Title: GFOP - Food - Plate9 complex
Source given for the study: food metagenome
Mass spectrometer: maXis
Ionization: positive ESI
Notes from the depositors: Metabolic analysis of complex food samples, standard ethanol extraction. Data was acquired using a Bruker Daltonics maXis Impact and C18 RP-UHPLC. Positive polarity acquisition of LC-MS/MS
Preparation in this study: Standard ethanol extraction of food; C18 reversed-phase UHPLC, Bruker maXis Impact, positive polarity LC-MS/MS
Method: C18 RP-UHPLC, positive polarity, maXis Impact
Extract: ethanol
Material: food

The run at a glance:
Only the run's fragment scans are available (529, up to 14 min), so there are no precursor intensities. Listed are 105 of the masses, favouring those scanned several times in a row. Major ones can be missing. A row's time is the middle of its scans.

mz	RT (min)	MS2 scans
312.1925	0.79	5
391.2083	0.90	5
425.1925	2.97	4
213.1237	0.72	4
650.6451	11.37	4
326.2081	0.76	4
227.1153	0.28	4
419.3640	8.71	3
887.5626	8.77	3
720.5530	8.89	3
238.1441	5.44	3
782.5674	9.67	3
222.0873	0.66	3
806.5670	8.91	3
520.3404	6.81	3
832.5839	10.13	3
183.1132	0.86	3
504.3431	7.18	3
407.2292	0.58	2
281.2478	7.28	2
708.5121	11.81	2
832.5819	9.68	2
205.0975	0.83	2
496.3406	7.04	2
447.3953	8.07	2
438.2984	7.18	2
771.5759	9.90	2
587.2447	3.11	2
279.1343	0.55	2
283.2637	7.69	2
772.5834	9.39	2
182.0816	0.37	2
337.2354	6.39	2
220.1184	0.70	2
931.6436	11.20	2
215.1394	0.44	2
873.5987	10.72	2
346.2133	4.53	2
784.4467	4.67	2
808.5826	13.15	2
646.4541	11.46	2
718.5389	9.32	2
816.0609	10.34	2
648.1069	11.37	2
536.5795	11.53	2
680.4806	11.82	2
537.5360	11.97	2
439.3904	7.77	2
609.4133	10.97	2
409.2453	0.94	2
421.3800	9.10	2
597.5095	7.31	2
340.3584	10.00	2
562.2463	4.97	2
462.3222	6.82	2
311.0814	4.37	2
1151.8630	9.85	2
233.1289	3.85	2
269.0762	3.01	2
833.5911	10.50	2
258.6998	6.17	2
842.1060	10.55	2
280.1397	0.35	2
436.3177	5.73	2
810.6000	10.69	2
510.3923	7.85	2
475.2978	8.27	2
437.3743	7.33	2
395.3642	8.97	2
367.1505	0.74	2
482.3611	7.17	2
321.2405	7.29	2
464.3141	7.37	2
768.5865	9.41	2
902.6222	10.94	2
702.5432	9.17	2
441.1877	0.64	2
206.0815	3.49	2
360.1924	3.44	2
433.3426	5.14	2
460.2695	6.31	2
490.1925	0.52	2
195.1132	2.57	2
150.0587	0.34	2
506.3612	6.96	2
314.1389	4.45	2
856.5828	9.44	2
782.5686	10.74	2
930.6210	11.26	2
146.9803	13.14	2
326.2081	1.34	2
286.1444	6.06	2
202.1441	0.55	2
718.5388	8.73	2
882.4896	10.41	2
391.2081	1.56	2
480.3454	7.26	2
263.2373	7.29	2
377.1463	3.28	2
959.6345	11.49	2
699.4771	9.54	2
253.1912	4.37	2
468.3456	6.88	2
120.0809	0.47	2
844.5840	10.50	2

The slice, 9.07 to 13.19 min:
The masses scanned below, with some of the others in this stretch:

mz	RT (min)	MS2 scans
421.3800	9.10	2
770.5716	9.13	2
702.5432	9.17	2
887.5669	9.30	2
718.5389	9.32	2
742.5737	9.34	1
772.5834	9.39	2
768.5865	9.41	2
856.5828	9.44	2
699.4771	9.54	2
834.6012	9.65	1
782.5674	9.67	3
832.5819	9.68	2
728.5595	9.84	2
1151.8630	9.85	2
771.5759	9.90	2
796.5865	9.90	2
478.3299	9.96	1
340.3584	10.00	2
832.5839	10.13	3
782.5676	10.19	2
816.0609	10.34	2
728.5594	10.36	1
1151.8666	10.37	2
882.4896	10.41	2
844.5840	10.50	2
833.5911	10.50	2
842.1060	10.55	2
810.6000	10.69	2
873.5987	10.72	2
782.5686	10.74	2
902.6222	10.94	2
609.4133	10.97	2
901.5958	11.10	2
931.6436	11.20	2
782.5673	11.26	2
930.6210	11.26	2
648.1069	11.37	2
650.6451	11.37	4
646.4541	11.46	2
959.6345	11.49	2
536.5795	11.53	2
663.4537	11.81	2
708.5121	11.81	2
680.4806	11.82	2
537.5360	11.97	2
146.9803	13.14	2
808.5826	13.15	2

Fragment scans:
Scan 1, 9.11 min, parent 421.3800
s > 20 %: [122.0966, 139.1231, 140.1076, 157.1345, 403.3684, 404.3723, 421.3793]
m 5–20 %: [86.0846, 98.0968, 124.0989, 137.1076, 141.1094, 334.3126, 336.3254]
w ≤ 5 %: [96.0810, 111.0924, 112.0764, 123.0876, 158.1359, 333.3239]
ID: C26H49N2O2+ fits the precursor's mass; [M+H]+ of C26H48N2O2. Structure not assigned.

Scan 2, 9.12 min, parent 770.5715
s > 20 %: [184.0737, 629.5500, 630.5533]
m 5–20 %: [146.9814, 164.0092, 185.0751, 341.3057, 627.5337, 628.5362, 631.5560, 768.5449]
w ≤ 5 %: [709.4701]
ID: Ion formula C43H81NO8P+; adduct and structure open. (p = 1.00) Likely class: Glycerophospholipids.

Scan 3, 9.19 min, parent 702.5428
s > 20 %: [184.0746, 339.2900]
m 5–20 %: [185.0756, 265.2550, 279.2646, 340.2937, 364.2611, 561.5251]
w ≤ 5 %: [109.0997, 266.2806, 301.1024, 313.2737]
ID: Ion formula probably C39H77NO7P+. This scan alone may not settle the call. (p = 0.74)

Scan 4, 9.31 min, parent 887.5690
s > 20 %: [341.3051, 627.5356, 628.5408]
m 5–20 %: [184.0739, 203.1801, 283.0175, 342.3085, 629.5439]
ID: Likely formula C47H83O13P ([M+H]+, ion C47H84O13P+). (p = 0.98)

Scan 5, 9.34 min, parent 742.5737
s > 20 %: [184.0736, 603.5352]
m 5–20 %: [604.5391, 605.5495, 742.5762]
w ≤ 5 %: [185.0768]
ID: Fragments: 605.5495 C39H73O4+, 603.5352 C39H71O4+, 184.0736 C5H15NO4P+. ether phosphatidylcholine; PC O-34:3; C42H80NO7P; [M+H]+.

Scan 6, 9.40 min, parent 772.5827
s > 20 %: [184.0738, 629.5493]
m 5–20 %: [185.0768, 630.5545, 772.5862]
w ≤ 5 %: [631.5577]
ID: Assigned ions: 629.5493 C41H73O4+, 184.0738 C5H15NO4P+. Ion formula C43H83NO8P+; adduct and structure open. (p = 0.98) Likely class: Glycerophospholipids.

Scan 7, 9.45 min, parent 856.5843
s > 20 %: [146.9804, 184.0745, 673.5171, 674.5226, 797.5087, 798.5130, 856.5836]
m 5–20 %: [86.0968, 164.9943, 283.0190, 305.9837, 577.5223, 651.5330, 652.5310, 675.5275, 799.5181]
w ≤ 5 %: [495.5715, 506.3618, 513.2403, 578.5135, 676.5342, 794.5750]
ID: Mass differences fit C3H9N to 797.5087. A weak lead: PC 40:6, C48H84NO8P, [M+Na]+. (p = 0.56)

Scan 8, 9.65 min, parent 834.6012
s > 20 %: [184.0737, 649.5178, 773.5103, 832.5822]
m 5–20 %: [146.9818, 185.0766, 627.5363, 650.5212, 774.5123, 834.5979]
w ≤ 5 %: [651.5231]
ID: Assigned ions: 627.5363 C41H71O4+, 184.0737 C5H15NO4P+. Lipid PC 40:6 (C48H84NO8P, [M+H]+); chains and positions are not fixed. (p = 0.96)

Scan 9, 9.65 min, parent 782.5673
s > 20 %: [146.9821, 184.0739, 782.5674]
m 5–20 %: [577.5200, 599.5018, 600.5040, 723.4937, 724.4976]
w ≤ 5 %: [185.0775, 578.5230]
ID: Ion formula C42H82NNaO8P+; adduct and structure open. (p = 0.97) Likely class: Glycerophospholipids.

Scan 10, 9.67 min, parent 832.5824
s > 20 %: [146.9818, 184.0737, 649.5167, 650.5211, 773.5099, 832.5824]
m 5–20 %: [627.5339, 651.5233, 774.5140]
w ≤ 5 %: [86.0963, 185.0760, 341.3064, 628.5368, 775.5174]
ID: Mass differences fit C3H9N to 773.5099. Ion formula probably C46H84NNaO8P+. (p = 0.61) Likely class: Glycerophospholipids.

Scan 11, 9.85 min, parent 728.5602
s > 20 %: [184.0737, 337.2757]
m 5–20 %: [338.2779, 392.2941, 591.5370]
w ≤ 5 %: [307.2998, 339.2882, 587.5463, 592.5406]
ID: Fragments: 591.5370 C38H71O4+, 184.0737 C5H15NO4P+. Ion formula C41H79NO7P+; adduct and structure open. (p = 1.00) Likely class: Glycerophospholipids.

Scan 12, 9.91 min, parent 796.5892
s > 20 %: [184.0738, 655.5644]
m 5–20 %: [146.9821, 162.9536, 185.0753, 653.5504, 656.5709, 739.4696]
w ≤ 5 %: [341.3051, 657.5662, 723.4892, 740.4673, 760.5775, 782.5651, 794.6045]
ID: Ion formula C45H83NO8P+; adduct and structure open. (p = 1.00) Likely class: Glycerophospholipids.

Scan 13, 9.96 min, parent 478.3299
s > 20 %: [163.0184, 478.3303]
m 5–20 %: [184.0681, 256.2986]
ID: Ion formula C24H49NO6P+; adduct and structure open.

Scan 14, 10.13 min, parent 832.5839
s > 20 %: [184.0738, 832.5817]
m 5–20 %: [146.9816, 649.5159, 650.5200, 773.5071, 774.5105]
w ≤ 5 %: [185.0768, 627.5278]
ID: Ion formula probably C46H84NNaO8P+. (p = 0.61) Likely class: Glycerophospholipids.

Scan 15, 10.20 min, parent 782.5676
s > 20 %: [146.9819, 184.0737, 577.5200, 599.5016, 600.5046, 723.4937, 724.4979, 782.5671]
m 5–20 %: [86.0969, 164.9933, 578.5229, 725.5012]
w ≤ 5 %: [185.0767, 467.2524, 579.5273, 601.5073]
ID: Ion formula C42H82NNaO8P+; adduct and structure open. (p = 1.00)

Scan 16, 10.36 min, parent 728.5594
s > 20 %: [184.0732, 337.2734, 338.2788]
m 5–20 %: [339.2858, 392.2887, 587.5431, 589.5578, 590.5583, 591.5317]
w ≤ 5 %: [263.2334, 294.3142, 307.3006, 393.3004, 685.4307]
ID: Assigned ions: 589.5578 C39H73O3+, 393.3004 C24H41O4+, 337.2734 C21H37O3+, 307.3006 C21H39O+, 184.0732 C5H15NO4P+. Ion formula C41H79NO7P+; adduct and structure open. (p = 1.00)

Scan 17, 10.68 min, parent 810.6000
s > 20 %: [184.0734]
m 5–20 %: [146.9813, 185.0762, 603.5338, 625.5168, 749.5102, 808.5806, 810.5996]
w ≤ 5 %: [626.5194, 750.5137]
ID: Fragment formulas: 625.5168 C34H74O7P+, 603.5338 C39H71O4+, 184.0734 C5H15NO4P+. Likely formula C46H84NO8P ([M+H]+, ion C46H85NO8P+). (p = 0.94)

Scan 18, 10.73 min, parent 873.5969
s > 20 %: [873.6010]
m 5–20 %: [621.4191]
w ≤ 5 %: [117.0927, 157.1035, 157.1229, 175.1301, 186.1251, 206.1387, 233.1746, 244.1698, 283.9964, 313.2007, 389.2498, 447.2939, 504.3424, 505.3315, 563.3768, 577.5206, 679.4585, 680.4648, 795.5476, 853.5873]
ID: Mass differences fit C6H6 to 795.5476. Low-mass fragments fit 157.1229 C9H17O2+.

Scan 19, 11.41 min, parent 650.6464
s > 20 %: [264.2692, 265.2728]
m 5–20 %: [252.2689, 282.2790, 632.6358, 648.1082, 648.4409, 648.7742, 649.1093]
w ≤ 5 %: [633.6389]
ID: Level 3: Cer 18:1;O2/24:0 | C42H83NO3 | [M+H]+. Double-bond positions are not determined.

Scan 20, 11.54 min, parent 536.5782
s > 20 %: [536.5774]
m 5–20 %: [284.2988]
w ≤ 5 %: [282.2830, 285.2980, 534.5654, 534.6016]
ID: Ion formula C36H74NO+; adduct and structure open. This scan alone may not settle the call.

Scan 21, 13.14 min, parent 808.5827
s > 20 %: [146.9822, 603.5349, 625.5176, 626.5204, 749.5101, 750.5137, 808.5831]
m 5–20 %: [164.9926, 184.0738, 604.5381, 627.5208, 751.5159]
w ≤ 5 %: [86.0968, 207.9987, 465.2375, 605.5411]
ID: Mass differences fit C3H9N to 749.5101. Likely formula C44H84NO8P ([M+Na]+, ion C44H84NNaO8P+). (p = 0.71) Likely class: Glycerophospholipids.

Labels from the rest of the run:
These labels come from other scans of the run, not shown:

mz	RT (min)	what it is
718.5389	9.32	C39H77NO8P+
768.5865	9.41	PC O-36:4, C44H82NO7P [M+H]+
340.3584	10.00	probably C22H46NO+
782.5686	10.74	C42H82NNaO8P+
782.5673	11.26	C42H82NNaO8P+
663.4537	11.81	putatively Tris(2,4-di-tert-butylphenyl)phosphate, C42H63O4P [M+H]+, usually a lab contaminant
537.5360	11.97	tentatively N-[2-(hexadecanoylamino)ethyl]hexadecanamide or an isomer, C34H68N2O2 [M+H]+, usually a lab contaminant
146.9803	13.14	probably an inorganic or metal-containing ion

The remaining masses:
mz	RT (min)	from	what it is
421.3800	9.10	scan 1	probably C26H48N2O2 [M+H]+
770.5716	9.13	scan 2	C43H81NO8P+
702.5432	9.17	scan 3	tentatively C39H77NO7P+
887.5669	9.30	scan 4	probably C47H83O13P [M+H]+
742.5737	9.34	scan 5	PC O-34:3, C42H80NO7P [M+H]+
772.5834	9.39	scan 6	C43H83NO8P+
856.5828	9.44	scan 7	tentatively PC 40:6, C48H84NO8P [M+Na]+
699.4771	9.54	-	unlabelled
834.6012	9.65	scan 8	PC 40:6, C48H84NO8P [M+H]+
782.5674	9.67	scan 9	C42H82NNaO8P+
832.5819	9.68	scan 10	tentatively C46H84NNaO8P+
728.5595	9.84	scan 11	C41H79NO7P+
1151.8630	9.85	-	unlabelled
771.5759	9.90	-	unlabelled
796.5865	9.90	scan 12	C45H83NO8P+
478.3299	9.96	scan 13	probably C24H49NO6P+
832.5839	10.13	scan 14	tentatively C46H84NNaO8P+
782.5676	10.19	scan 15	C42H82NNaO8P+
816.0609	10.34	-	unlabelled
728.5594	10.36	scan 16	C41H79NO7P+
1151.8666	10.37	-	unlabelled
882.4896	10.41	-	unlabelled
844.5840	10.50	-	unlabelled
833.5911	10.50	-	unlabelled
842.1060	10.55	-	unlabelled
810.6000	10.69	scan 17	probably C46H84NO8P [M+H]+
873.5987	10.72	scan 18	unlabelled
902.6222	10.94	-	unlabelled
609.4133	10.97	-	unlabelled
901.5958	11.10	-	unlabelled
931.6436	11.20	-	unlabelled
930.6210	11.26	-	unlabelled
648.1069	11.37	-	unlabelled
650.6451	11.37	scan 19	Cer 18:1;O2/24:0, C42H83NO3 [M+H]+
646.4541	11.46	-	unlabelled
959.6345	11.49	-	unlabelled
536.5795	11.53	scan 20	probably C36H74NO+
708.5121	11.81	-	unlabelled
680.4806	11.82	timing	probably [M+NH4]+ of the molecule that gives 663.4537 (putatively Tris(2,4-di-tert-butylphenyl)phosphate), usually a lab contaminant
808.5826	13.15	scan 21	probably C44H84NO8P [M+Na]+

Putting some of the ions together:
- At 11.81 min, 2 masses probably come from one molecule, putatively Tris(2,4-di-tert-butylphenyl)phosphate (C42H63O4P), usually a lab contaminant: 663.4537 [M+H]+ and 680.4806 [M+NH4]+.